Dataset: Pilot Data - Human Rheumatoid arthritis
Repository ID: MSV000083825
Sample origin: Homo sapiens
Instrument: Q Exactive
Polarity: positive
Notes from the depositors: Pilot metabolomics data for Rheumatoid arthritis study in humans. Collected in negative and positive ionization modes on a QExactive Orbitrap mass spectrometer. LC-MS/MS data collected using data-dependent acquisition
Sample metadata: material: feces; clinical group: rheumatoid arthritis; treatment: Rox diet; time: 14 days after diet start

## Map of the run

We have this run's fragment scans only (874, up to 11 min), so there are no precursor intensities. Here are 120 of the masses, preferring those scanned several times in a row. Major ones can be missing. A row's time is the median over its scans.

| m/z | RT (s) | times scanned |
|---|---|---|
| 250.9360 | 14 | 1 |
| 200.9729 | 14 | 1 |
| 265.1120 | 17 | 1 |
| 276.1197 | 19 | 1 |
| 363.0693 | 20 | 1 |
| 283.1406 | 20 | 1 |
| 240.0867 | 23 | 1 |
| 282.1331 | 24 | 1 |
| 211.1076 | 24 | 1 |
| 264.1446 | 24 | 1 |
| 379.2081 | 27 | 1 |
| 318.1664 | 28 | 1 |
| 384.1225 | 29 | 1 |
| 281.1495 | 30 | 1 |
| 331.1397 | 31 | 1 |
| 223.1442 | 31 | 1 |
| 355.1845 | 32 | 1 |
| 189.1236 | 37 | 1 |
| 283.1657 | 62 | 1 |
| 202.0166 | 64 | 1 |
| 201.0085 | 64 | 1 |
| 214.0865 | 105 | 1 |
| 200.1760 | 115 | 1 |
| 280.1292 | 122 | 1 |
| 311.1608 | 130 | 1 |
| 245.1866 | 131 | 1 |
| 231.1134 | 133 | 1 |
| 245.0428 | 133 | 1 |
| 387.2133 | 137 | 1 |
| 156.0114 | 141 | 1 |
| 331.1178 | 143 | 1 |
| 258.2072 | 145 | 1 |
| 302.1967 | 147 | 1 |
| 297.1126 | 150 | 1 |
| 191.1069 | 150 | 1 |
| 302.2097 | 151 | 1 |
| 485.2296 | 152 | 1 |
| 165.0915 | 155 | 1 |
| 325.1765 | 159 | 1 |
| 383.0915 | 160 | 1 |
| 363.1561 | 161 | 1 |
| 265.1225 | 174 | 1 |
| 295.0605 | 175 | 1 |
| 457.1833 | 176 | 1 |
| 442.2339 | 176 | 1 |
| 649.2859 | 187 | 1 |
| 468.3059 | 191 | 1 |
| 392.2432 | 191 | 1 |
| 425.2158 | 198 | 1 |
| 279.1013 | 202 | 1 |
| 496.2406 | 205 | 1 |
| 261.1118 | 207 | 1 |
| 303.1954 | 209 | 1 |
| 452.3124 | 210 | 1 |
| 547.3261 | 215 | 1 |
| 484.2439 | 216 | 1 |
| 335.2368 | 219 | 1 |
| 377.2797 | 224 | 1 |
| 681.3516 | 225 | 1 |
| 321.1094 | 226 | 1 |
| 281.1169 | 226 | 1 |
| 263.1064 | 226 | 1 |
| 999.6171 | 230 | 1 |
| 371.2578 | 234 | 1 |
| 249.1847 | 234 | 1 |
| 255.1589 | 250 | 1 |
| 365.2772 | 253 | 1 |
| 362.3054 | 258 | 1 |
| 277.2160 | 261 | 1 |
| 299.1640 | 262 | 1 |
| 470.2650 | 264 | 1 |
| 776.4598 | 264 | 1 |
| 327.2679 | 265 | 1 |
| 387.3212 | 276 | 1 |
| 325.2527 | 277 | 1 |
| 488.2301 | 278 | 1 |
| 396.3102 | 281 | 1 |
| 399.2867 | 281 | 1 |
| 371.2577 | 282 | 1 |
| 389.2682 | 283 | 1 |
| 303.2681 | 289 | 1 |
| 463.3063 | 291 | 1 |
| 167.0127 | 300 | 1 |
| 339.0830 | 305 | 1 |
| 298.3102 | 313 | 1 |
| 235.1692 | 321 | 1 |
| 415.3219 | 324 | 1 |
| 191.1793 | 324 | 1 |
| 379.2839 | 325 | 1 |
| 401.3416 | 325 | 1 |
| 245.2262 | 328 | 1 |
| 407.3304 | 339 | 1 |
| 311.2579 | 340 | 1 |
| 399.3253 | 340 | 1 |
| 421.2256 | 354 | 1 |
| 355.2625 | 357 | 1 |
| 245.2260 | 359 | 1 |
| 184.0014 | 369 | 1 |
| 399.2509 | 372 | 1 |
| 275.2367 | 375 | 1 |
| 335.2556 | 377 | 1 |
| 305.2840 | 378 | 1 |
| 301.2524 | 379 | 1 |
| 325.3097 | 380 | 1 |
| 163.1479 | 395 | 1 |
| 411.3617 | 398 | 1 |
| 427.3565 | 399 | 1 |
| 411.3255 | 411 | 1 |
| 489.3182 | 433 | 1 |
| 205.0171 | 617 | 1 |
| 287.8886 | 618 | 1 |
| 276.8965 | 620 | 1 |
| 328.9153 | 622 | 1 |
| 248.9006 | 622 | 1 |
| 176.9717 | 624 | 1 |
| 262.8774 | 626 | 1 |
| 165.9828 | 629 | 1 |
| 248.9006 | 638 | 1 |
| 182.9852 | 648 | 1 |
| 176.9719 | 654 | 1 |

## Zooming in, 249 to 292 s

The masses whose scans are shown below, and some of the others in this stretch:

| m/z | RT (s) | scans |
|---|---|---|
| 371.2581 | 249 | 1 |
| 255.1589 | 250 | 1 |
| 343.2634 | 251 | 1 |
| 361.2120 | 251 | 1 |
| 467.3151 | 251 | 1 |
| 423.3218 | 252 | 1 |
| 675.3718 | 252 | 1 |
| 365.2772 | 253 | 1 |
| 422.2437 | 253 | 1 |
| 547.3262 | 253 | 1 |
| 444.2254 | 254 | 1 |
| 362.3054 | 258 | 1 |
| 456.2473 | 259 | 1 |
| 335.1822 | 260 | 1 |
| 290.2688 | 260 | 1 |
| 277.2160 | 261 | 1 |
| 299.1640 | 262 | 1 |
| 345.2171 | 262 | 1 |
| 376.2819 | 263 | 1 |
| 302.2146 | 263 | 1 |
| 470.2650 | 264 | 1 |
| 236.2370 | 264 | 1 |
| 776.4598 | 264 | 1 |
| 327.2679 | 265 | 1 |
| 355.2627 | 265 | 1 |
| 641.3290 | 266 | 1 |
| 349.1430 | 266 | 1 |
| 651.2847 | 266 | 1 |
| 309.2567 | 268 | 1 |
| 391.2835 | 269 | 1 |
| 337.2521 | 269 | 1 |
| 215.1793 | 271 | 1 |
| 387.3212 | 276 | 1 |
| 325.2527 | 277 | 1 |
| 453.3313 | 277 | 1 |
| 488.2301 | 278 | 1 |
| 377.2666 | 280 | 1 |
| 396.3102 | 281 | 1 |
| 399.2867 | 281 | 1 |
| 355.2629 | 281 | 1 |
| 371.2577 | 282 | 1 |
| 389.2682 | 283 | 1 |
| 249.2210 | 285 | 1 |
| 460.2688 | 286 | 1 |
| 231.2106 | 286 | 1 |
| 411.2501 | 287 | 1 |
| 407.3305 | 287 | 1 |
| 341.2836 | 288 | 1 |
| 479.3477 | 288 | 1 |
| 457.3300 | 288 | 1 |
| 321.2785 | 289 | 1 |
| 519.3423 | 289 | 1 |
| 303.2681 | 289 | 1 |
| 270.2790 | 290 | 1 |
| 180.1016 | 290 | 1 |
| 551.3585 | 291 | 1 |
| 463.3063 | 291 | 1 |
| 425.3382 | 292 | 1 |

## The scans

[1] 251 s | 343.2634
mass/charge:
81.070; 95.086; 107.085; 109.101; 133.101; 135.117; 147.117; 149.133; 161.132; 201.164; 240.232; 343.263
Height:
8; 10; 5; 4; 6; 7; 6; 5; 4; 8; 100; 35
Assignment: Small ions: 149.133 C11H17+, 147.117 C11H15+, 135.117 C10H15+, 133.101 C10H13+, 107.085 C8H11+, 95.086 C7H11+, 81.070 C6H9+.

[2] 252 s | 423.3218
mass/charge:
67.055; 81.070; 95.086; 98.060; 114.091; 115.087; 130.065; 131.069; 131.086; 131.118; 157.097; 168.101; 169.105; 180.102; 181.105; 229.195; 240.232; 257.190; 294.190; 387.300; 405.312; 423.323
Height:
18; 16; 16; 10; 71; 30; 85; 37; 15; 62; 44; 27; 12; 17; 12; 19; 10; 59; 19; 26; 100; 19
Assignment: Likely formula C24H42N2O4 ([M+H]+, ion C24H43N2O4+). This scan alone may not settle the call. Confidence 0.80.
Annotated peaks: 67.055 = C5H7+; 81.070 = C6H9+; 95.086 = C7H11+; 98.060 = C5H8NO+; 114.091 = C6H12NO+; 115.087 = C5H11N2O+; 130.065 = C9H8N+; 131.086 = C10H11+; 131.118 = C6H15N2O+; 157.097 = C7H13N2O2+; 168.101 = C9H14NO2+; 180.102 = C10H14NO2+; 229.195 = C17H25+ (loss of C7H18N2O4); 240.232 = C15H30NO+ (loss of C9H13NO3); 387.300 = C24H39N2O2+ (loss of 2 H2O); 405.312 = C24H41N2O3+ (loss of H2O); 423.323 = C24H43N2O4+ precursor

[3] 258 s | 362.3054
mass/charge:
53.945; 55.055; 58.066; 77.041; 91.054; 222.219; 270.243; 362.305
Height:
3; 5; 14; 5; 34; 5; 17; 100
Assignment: Likely C[N+](C)(CCCCCCCCCCCCCC(=O)O)Cc1ccccc1 or a close isomer (C23H40NO2, [M]+). Confidence 0.75. Class: Benzene and substituted derivatives.
Annotated peaks: 55.055 = C4H7+; 58.066 = C3H8N+; 91.054 = C7H7+; 270.243 = C16H32NO2+ (loss of C7H8); 362.305 = C23H40NO2+ precursor

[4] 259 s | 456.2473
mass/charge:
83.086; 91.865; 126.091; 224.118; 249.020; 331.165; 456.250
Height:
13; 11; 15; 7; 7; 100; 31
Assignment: Ion formula probably C25H34N3O5+. Confidence 0.78.
Annotated peaks: 83.086 = C6H11+; 126.091 = C7H12NO+; 224.118 = C14H14N3+; 331.165 = C18H23N2O4+ (loss of C7H11NO); 456.250 = C25H34N3O5+ precursor

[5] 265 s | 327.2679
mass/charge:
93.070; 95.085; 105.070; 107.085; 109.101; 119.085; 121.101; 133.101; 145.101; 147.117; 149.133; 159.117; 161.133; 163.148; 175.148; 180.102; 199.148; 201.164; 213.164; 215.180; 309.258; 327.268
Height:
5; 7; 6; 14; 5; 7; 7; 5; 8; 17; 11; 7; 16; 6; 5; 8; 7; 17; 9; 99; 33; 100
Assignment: Composition C23H35O+; not identified further. Confidence 1.00.
Annotated peaks: 93.070 = C7H9+; 95.085 = C7H11+; 105.070 = C8H9+; 107.085 = C8H11+; 109.101 = C8H13+; 119.085 = C9H11+; 121.101 = C9H13+; 133.101 = C10H13+ (loss of C13H22O); 145.101 = C11H13+ (loss of C12H22O); 147.117 = C11H15+ (loss of C12H20O); 149.133 = C11H17+ (loss of C12H18O); 159.117 = C12H15+ (loss of C11H20O); 161.133 = C12H17+ (loss of C11H18O); 163.148 = C12H19+ (loss of C11H16O); 175.148 = C13H19+ (loss of C10H16O); 199.148 = C15H19+ (loss of C8H16O); 201.164 = C15H21+ (loss of C8H14O); 213.164 = C16H21+ (loss of C7H14O); 215.180 = C16H23+ (loss of C7H12O); 309.258 = C23H33+ (loss of H2O); 327.268 = C23H35O+ precursor

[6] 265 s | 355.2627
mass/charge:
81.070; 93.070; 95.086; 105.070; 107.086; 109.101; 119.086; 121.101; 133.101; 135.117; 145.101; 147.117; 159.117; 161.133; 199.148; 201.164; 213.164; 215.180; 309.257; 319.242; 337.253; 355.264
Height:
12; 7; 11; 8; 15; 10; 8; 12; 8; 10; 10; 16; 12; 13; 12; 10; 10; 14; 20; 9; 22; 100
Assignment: Composition C24H35O2+; not identified further. Confidence 1.00. Class: Steroids and steroid derivatives. Possibly formed in the source.
Annotated peaks: 81.070 = C6H9+; 93.070 = C7H9+; 95.086 = C7H11+; 105.070 = C8H9+; 107.086 = C8H11+; 109.101 = C8H13+; 119.086 = C9H11+; 121.101 = C9H13+; 133.101 = C10H13+; 135.117 = C10H15+; 145.101 = C11H13+; 147.117 = C11H15+; 159.117 = C12H15+ (loss of C12H20O2); 161.133 = C12H17+ (loss of C12H18O2); 199.148 = C15H19+ (loss of C9H16O2); 201.164 = C15H21+ (loss of C9H14O2); 213.164 = C16H21+ (loss of C8H14O2); 215.180 = C16H23+ (loss of C8H12O2); 309.257 = C23H33+ (loss of CH2O2); 319.242 = C24H31+ (loss of 2 H2O); 337.253 = C24H33O+ (loss of H2O); 355.264 = C24H35O2+ precursor

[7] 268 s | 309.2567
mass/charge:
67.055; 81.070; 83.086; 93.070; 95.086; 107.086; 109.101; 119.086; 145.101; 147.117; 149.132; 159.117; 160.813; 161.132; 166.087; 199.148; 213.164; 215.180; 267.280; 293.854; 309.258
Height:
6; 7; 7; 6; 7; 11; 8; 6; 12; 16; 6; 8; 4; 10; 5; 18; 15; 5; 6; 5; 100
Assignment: Ion formula probably C23H33+. Another ion of the same compound would help confirm this. Confidence 0.81.
Annotated peaks: 67.055 = C5H7+; 81.070 = C6H9+; 83.086 = C6H11+; 93.070 = C7H9+; 95.086 = C7H11+; 107.086 = C8H11+; 109.101 = C8H13+; 119.086 = C9H11+ (loss of C14H22); 145.101 = C11H13+ (loss of C12H20); 147.117 = C11H15+ (loss of C12H18); 149.132 = C11H17+ (loss of C12H16); 159.117 = C12H15+ (loss of C11H18); 161.132 = C12H17+ (loss of C11H16); 199.148 = C15H19+ (loss of C8H14); 213.164 = C16H21+ (loss of C7H12); 215.180 = C16H23+ (loss of C7H10); 309.258 = C23H33+ precursor

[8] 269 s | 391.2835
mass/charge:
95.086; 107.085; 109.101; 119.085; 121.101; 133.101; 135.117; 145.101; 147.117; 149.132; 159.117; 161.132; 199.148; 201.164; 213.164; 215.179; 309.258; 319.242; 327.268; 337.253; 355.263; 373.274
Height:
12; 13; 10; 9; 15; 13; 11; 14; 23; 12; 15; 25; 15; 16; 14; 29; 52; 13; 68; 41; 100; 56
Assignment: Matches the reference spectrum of 12-Ketolithocholic acid. Formula C24H38O4, ion [M+H]+, structure CC(CCC(=O)O)C1CCC2C3CCC4CC(O)CCC4(C)C3CC(=O)C12C. Compound class: Lipids and lipid-like molecules > Steroids and steroid derivatives.
Annotated peaks: 95.086 = C7H11+; 107.085 = C8H11+; 109.101 = C8H13+; 119.085 = C9H11+; 121.101 = C9H13+; 133.101 = C10H13+; 135.117 = C10H15+; 145.101 = C11H13+; 147.117 = C11H15+; 149.132 = C11H17+; 159.117 = C12H15+; 161.132 = C12H17+; 199.148 = C15H19+ (loss of C9H20O4); 201.164 = C15H21+ (loss of C9H18O4); 213.164 = C16H21+ (loss of C8H18O4); 215.179 = C16H23+ (loss of C8H16O4); 309.258 = C23H33+; 319.242 = C24H31+; 327.268 = C23H35O+ (loss of CH2O2 + H2O); 337.253 = C24H33O+ (loss of 3 H2O); 355.263 = C24H35O2+ (loss of 2 H2O); 373.274 = C24H37O3+ (loss of H2O)

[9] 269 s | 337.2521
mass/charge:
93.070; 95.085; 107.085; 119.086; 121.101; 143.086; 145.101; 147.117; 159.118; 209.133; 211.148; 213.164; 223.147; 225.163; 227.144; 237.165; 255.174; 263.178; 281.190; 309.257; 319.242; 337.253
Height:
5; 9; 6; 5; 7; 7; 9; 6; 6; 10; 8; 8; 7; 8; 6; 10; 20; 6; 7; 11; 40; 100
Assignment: Composition C24H33O+; not identified further. Confidence 0.90.
Annotated peaks: 93.070 = C7H9+; 95.085 = C7H11+; 107.085 = C8H11+; 119.086 = C9H11+; 121.101 = C9H13+; 143.086 = C11H11+ (loss of C13H22O); 145.101 = C11H13+ (loss of C13H20O); 147.117 = C11H15+ (loss of C13H18O); 159.118 = C12H15+ (loss of C12H18O); 209.133 = C16H17+ (loss of C8H16O); 211.148 = C16H19+ (loss of C8H14O); 213.164 = C16H21+ (loss of C8H12O); 223.147 = C17H19+ (loss of C7H14O); 225.163 = C17H21+ (loss of C7H12O); 227.144 = C16H19O+ (loss of C8H14); 237.165 = C18H21+ (loss of C6H12O); 255.174 = C18H23O+ (loss of C6H10); 281.190 = C20H25O+ (loss of C4H8); 309.257 = C23H33+ (loss of CO); 319.242 = C24H31+ (loss of H2O); 337.253 = C24H33O+ precursor

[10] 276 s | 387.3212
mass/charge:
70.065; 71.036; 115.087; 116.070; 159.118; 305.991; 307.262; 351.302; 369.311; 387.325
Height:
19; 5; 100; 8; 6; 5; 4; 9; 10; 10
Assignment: Tentatively 3-hydroxyhexadecanoyl ornithine, CCCCCCCCCCCCCC(O)CC(=O)NC(CCCN)C(=O)O or a related isomer (C21H42N2O4, [M+H]+). Confidence 0.56. Class: Carboxylic acids and derivatives.
Annotated peaks: 70.065 = C4H8N+; 115.087 = C5H11N2O+; 116.070 = C5H10NO2+; 307.262 = C20H35O2+; 351.302 = C21H39N2O2+ (loss of 2 H2O); 369.311 = C21H41N2O3+ (loss of H2O); 387.325 = C21H43N2O4+ precursor

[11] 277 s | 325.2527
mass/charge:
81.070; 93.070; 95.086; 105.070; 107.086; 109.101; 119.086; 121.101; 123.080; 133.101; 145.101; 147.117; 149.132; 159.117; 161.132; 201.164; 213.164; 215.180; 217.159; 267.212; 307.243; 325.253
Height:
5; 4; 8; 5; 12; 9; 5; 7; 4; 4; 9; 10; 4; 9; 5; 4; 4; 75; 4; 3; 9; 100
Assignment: Composition C23H33O+; not identified further. Confidence 0.99.
Annotated peaks: 81.070 = C6H9+; 93.070 = C7H9+; 95.086 = C7H11+; 105.070 = C8H9+; 107.086 = C8H11+; 109.101 = C8H13+; 119.086 = C9H11+; 121.101 = C9H13+; 123.080 = C8H11O+; 133.101 = C10H13+ (loss of C13H20O); 145.101 = C11H13+ (loss of C12H20O); 147.117 = C11H15+ (loss of C12H18O); 149.132 = C11H17+ (loss of C12H16O); 159.117 = C12H15+ (loss of C11H18O); 161.132 = C12H17+ (loss of C11H16O); 201.164 = C15H21+ (loss of C8H12O); 213.164 = C16H21+ (loss of C7H12O); 215.180 = C16H23+ (loss of C7H10O); 217.159 = C15H21O+ (loss of C8H12); 267.212 = C20H27+ (loss of C3H6O); 307.243 = C23H31+ (loss of H2O); 325.253 = C23H33O+ precursor

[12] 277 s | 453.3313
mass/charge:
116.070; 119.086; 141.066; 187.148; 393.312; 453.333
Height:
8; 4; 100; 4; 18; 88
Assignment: Tentative formulas, best first: C25H45N2O5+ 0.67. If C25H45N2O5+: assigned product ions: 393.312 C23H41N2O3+, 187.148 C14H19+, 141.066 C6H9N2O2+, 119.086 C9H11+, 116.070 C5H10NO2+.

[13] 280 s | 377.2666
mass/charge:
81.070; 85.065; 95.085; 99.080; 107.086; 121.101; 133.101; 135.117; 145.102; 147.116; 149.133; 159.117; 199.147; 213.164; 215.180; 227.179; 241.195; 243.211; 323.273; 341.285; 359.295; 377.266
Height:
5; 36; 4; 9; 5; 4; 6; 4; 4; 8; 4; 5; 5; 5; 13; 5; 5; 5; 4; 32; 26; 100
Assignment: Small ions: 159.117 C12H15+, 149.133 C11H17+, 147.116 C11H15+, 145.102 C11H13+, 135.117 C10H15+, 133.101 C10H13+, 121.101 C9H13+, 107.086 C8H11+, 99.080 C6H11O+, 95.085 C7H11+, 85.065 C5H9O+, 81.070 C6H9+.

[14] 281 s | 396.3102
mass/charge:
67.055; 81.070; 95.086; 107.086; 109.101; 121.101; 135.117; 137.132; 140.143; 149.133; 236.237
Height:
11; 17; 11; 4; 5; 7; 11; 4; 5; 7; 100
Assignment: Composition C23H42NO4+; not identified further. Confidence 0.94.
Annotated peaks: 67.055 = C5H7+; 81.070 = C6H9+; 95.086 = C7H11+; 107.086 = C8H11+; 109.101 = C8H13+; 121.101 = C9H13+; 135.117 = C10H15+; 137.132 = C10H17+; 140.143 = C9H18N+; 149.133 = C11H17+; 236.237 = C16H30N+ (loss of C7H12O4)

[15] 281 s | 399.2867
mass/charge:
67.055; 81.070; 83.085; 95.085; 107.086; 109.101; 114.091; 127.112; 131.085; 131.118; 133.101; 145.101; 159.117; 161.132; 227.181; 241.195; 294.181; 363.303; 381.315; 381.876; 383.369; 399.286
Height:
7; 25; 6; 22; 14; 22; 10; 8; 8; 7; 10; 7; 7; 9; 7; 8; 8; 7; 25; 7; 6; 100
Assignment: Small ions: 161.132 C12H17+, 159.117 C12H15+, 145.101 C11H13+, 133.101 C10H13+, 131.118 C6H15N2O+, 131.085 C10H11+, 127.112 C8H15O+, 114.091 C6H12NO+, 109.101 C8H13+, 107.086 C8H11+, 95.085 C7H11+, 83.085 C6H11+, 81.070 C6H9+, 67.055 C5H7+.

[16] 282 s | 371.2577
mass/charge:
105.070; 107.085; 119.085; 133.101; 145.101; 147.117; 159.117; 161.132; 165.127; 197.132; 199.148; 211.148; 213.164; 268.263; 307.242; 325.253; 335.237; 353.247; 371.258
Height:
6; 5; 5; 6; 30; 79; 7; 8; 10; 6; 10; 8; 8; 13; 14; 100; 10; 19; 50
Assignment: Composition C24H35O3+; not identified further. Confidence 1.00.
Annotated peaks: 105.070 = C8H9+; 107.085 = C8H11+; 119.085 = C9H11+; 133.101 = C10H13+; 145.101 = C11H13+; 147.117 = C11H15+; 159.117 = C12H15+; 161.132 = C12H17+; 165.127 = C11H17O+; 197.132 = C15H17+ (loss of C9H18O3); 199.148 = C15H19+ (loss of C9H16O3); 211.148 = C16H19+ (loss of C8H16O3); 213.164 = C16H21+ (loss of C8H14O3); 307.242 = C23H31+ (loss of CH2O2 + H2O); 325.253 = C23H33O+ (loss of CH2O2); 335.237 = C24H31O+ (loss of 2 H2O); 353.247 = C24H33O2+ (loss of H2O); 371.258 = C24H35O3+ precursor

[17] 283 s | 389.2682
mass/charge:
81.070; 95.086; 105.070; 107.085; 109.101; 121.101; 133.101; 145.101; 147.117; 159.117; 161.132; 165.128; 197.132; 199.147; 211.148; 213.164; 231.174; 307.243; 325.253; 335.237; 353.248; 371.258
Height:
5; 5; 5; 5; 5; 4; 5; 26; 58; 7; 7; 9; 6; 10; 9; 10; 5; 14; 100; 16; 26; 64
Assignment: Composition C24H37O4+; not identified further. Confidence 1.00. Class: Steroids and steroid derivatives.
Annotated peaks: 81.070 = C6H9+; 95.086 = C7H11+; 105.070 = C8H9+; 107.085 = C8H11+; 109.101 = C8H13+; 121.101 = C9H13+; 133.101 = C10H13+; 145.101 = C11H13+; 147.117 = C11H15+; 159.117 = C12H15+; 161.132 = C12H17+; 165.128 = C11H17O+; 197.132 = C15H17+ (loss of C9H20O4); 199.147 = C15H19+ (loss of C9H18O4); 211.148 = C16H19+ (loss of C8H18O4); 213.164 = C16H21+ (loss of C8H16O4); 231.174 = C16H23O+ (loss of C8H14O3); 307.243 = C23H31+; 325.253 = C23H33O+ (loss of CH2O2 + H2O); 335.237 = C24H31O+ (loss of 3 H2O); 353.248 = C24H33O2+ (loss of 2 H2O); 371.258 = C24H35O3+ (loss of H2O)

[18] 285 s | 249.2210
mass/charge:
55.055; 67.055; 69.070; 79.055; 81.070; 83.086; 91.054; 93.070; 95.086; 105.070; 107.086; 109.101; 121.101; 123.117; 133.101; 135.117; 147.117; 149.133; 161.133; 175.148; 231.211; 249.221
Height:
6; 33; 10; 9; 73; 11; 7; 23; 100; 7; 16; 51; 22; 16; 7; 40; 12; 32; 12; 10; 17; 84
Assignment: Composition C17H29O+; not identified further. Confidence 1.00.
Annotated peaks: 55.055 = C4H7+ (loss of C13H22O); 67.055 = C5H7+ (loss of C12H22O); 69.070 = C5H9+ (loss of C12H20O); 79.055 = C6H7+ (loss of C11H22O); 81.070 = C6H9+ (loss of C11H20O); 83.086 = C6H11+ (loss of C11H18O); 91.054 = C7H7+ (loss of C10H22O); 93.070 = C7H9+ (loss of C10H20O); 95.086 = C7H11+ (loss of C10H18O); 105.070 = C8H9+ (loss of C9H20O); 107.086 = C8H11+ (loss of C9H18O); 109.101 = C8H13+ (loss of C9H16O); 121.101 = C9H13+ (loss of C8H16O); 123.117 = C9H15+ (loss of C8H14O); 133.101 = C10H13+ (loss of C7H16O); 135.117 = C10H15+ (loss of C7H14O); 147.117 = C11H15+ (loss of C6H14O); 149.133 = C11H17+ (loss of C6H12O); 161.133 = C12H17+ (loss of C5H12O); 175.148 = C13H19+ (loss of C4H10O); 231.211 = C17H27+ (loss of H2O); 249.221 = C17H29O+ precursor

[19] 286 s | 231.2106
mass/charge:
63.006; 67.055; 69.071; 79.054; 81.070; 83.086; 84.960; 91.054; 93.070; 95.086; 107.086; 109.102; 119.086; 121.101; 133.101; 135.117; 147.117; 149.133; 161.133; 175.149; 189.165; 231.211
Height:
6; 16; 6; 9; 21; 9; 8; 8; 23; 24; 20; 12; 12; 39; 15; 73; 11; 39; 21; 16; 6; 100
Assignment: Composition C17H27+; not identified further. Confidence 1.00.
Annotated peaks: 67.055 = C5H7+ (loss of C12H20); 69.071 = C5H9+ (loss of C12H18); 79.054 = C6H7+ (loss of C11H20); 81.070 = C6H9+ (loss of C11H18); 83.086 = C6H11+ (loss of C11H16); 91.054 = C7H7+ (loss of C10H20); 93.070 = C7H9+ (loss of C10H18); 95.086 = C7H11+ (loss of C10H16); 107.086 = C8H11+ (loss of C9H16); 109.102 = C8H13+ (loss of C9H14); 119.086 = C9H11+ (loss of C8H16); 121.101 = C9H13+ (loss of C8H14); 133.101 = C10H13+ (loss of C7H14); 135.117 = C10H15+ (loss of C7H12); 147.117 = C11H15+ (loss of C6H12); 149.133 = C11H17+ (loss of C6H10); 161.133 = C12H17+ (loss of C5H10); 175.149 = C13H19+ (loss of C4H8); 189.165 = C14H21+ (loss of C3H6); 231.211 = C17H27+ precursor

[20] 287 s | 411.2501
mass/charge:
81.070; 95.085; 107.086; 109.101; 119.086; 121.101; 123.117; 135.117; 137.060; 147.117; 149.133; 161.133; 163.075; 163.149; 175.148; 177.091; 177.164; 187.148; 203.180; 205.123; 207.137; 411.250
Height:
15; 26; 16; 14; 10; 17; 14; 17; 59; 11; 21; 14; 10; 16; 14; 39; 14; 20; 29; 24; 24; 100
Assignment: Ion formula probably C24H36NaO4+. Another ion of the same compound would help confirm this. Confidence 0.68.
Annotated peaks: 81.070 = C6H9+; 95.085 = C7H11+; 107.086 = C8H11+; 109.101 = C8H13+; 119.086 = C9H11+; 121.101 = C9H13+; 123.117 = C9H15+; 135.117 = C10H15+; 137.060 = C8H9O2+; 147.117 = C11H15+; 149.133 = C11H17+; 161.133 = C12H17+; 163.075 = C10H11O2+; 163.149 = C12H19+; 175.148 = C13H19+; 177.091 = C11H13O2+; 177.164 = C13H21+; 187.148 = C14H19+; 203.180 = C15H23+; 205.123 = C13H17O2+; 207.137 = C13H19O2+; 411.250 = C24H36NaO4+ precursor

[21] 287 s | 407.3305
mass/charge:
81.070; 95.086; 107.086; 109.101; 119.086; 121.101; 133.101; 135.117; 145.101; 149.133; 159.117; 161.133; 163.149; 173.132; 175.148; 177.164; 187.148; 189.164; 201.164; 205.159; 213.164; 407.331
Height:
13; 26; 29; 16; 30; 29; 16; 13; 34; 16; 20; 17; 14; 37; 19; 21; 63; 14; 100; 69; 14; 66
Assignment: Composition C29H43O+; not identified further. Confidence 0.97.
Annotated peaks: 81.070 = C6H9+; 95.086 = C7H11+; 107.086 = C8H11+; 109.101 = C8H13+; 119.086 = C9H11+; 121.101 = C9H13+; 133.101 = C10H13+; 135.117 = C10H15+; 145.101 = C11H13+; 149.133 = C11H17+; 159.117 = C12H15+; 161.133 = C12H17+; 163.149 = C12H19+; 173.132 = C13H17+; 175.148 = C13H19+; 177.164 = C13H21+; 187.148 = C14H19+; 189.164 = C14H21+; 201.164 = C15H21+; 205.159 = C14H21O+; 213.164 = C16H21+ (loss of C13H22O); 407.331 = C29H43O+ precursor

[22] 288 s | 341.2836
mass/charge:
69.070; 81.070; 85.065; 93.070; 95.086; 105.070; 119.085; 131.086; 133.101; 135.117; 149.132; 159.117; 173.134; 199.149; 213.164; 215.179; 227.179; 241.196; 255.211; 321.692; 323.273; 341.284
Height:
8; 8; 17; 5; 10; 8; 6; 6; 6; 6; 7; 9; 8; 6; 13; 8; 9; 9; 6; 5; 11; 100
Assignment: Composition C24H37O+; not identified further. Confidence 1.00. Class: Steroids and steroid derivatives.
Structure candidates for C24H40O3 [M+H-2H2O]+, most likely first: CC(CCCO)C1CCC2C3C=CC4CC(O)CCC4(C)C3CC(O)C12C (in silico) (0.12); CC(CCCO)C1CCC2C3C(=O)CC4CC(O)CCC4(C)C3CCC12C (0.10); other (0.78)
Annotated peaks: 69.070 = C5H9+; 81.070 = C6H9+; 85.065 = C5H9O+; 93.070 = C7H9+; 95.086 = C7H11+; 105.070 = C8H9+; 119.085 = C9H11+; 131.086 = C10H11+; 133.101 = C10H13+; 135.117 = C10H15+; 149.132 = C11H17+ (loss of C13H20O); 159.117 = C12H15+ (loss of C12H22O); 199.149 = C15H19+ (loss of C9H18O); 213.164 = C16H21+ (loss of C8H16O); 215.179 = C16H23+ (loss of C8H14O); 227.179 = C17H23+ (loss of C7H14O); 241.196 = C18H25+ (loss of C6H12O); 255.211 = C19H27+ (loss of C5H10O); 323.273 = C24H35+ (loss of H2O); 341.284 = C24H37O+ precursor

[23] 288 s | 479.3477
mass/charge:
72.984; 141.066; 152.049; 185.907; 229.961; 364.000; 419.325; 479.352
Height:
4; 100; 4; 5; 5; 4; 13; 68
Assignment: Tentative formulas, best first: C27H47N2O5+ 0.63. If right, neutral C27H46N2O5, [M+H]+. If C27H47N2O5+: assigned ions: 419.325 C25H43N2O3+, 152.049 C11H6N+, 141.066 C6H9N2O2+.

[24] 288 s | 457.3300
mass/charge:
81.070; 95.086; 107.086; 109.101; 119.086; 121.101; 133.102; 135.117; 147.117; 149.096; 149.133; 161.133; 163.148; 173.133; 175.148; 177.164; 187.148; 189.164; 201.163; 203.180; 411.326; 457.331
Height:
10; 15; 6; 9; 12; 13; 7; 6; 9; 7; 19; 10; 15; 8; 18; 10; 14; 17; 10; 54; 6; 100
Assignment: Level 3: related to the [M+H]+ ion of 3-Hydroxy-11-ursen-28,13-olide, CC1CCC23CCC4(C)C5(C)CCC6C(C)(C)C(O)CCC6(C)C5C=CC4(OC2=O)C3C1C, with +O -CH2 (+1.9793 Da). (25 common, 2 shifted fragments) That gives C29H44O4 ([M+H]+). Treat the relationship as a lead only.
Annotated peaks: 81.070 = C6H9+; 95.086 = C7H11+; 107.086 = C8H11+; 109.101 = C8H13+; 119.086 = C9H11+; 121.101 = C9H13+; 133.102 = C10H13+; 135.117 = C10H15+; 147.117 = C11H15+; 149.096 = C10H13O+; 149.133 = C11H17+; 161.133 = C12H17+; 163.148 = C12H19+; 173.133 = C13H17+; 175.148 = C13H19+; 177.164 = C13H21+; 187.148 = C14H19+; 189.164 = C14H21+; 201.163 = C15H21+; 203.180 = C15H23+; 411.326 = C28H43O2+ (loss of CH2O2); 457.331 = C29H45O4+ precursor

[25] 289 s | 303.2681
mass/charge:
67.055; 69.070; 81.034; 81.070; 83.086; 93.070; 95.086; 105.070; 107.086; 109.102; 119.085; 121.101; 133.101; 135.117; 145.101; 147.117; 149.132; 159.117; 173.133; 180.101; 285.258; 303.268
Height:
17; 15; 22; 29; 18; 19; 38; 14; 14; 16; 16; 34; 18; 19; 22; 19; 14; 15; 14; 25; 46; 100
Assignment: Composition C21H35O+; not identified further. Confidence 1.00.
Annotated peaks: 67.055 = C5H7+; 69.070 = C5H9+; 81.034 = C5H5O+; 81.070 = C6H9+; 83.086 = C6H11+; 93.070 = C7H9+; 95.086 = C7H11+; 105.070 = C8H9+ (loss of C13H26O); 107.086 = C8H11+ (loss of C13H24O); 109.102 = C8H13+ (loss of C13H22O); 119.085 = C9H11+ (loss of C12H24O); 121.101 = C9H13+ (loss of C12H22O); 133.101 = C10H13+ (loss of C11H22O); 135.117 = C10H15+ (loss of C11H20O); 145.101 = C11H13+ (loss of C10H22O); 147.117 = C11H15+ (loss of C10H20O); 149.132 = C11H17+ (loss of C10H18O); 159.117 = C12H15+ (loss of C9H20O); 173.133 = C13H17+ (loss of C8H18O); 285.258 = C21H33+ (loss of H2O); 303.268 = C21H35O+ precursor

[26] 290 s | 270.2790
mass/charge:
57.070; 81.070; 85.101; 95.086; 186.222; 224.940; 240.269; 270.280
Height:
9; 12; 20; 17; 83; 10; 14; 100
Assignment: Likely formula C17H35NO ([M+H]+, ion C17H36NO+). Confidence 0.82.
Structure candidates for C17H35NO [M+H]+, most likely first: 2-aminoheptadec-3-en-1-ol, CCCCCCCCCCCCCC=CC(N)CO (0.13); other (0.87)
Annotated peaks: 57.070 = C4H9+; 81.070 = C6H9+; 85.101 = C6H13+ (loss of C11H23NO); 95.086 = C7H11+; 186.222 = C12H28N+ (loss of C5H8O); 240.269 = C16H34N+ (loss of CH2O); 270.280 = C17H36NO+ precursor

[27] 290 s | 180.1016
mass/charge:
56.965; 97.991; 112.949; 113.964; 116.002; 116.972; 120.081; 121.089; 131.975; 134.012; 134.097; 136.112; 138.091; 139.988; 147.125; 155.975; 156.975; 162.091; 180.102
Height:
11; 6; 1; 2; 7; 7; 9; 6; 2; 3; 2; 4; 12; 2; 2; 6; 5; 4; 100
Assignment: Composition C10H14NO2+; not identified further.

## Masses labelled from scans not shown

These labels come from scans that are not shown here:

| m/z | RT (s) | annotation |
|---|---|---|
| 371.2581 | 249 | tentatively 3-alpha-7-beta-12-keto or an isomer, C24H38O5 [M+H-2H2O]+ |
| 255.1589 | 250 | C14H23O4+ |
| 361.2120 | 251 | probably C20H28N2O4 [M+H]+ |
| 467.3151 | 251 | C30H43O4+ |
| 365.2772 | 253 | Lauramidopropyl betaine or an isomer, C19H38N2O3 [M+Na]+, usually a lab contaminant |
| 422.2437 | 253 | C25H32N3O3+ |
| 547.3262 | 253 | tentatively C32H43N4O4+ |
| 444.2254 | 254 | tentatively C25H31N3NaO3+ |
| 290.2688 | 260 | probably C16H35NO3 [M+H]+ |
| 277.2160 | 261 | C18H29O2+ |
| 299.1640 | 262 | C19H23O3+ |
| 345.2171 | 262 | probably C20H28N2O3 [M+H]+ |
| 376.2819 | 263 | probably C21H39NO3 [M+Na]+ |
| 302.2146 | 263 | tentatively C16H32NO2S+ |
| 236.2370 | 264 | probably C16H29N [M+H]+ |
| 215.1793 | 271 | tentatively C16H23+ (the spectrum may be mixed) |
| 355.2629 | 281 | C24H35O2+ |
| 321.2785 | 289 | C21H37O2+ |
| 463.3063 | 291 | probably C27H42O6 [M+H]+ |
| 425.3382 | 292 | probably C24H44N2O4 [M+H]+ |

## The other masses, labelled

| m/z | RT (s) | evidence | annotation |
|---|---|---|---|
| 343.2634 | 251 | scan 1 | unknown |
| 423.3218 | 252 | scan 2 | probably C24H42N2O4 [M+H]+ |
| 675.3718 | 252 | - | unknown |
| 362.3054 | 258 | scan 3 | likely C[N+](C)(CCCCCCCCCCCCCC(=O)O)Cc1ccccc1 or an isomer, C23H40NO2 [M]+ |
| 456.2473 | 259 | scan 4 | tentatively C25H34N3O5+ |
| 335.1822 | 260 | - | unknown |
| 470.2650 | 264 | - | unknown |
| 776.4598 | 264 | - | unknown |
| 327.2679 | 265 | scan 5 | C23H35O+ |
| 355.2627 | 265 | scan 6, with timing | probably [M+H-2H2O]+ of the molecule that gives 391.2835 (putatively 12-Ketolithocholic acid) |
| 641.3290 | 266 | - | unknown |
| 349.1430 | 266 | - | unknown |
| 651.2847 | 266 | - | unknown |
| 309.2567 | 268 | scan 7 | tentatively C23H33+ |
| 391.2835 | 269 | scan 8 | putatively 12-Ketolithocholic acid, C24H38O4 [M+H]+ |
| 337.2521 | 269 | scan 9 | C24H33O+ |
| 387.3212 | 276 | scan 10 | tentatively 3-hydroxyhexadecanoyl ornithine or an isomer, C21H42N2O4 [M+H]+ |
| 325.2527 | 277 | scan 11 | C23H33O+ |
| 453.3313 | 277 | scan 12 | unknown |
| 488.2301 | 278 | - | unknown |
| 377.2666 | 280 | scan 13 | unknown |
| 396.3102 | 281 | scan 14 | C23H42NO4+ |
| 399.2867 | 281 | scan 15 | unknown |
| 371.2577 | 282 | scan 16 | C24H35O3+ |
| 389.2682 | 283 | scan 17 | C24H37O4+ |
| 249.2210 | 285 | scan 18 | C17H29O+ |
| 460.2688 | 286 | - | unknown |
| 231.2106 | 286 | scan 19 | C17H27+ |
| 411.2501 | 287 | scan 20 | tentatively C24H36NaO4+ |
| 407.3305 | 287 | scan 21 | C29H43O+ |
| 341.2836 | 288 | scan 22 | C24H37O+ |
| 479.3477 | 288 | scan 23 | unknown |
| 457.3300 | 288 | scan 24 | probably C29H44O4 [M+H]+ |
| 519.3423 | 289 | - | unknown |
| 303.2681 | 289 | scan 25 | C21H35O+ |
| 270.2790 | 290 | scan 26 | probably C17H35NO [M+H]+ |
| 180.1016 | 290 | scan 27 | probably C10H14NO2+ |
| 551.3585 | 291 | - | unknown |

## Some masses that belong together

- At 269 s, 2 masses probably come from one molecule, putatively 12-Ketolithocholic acid (C24H38O4): 391.2835 [M+H]+ and 355.2627 [M+H-2H2O]+.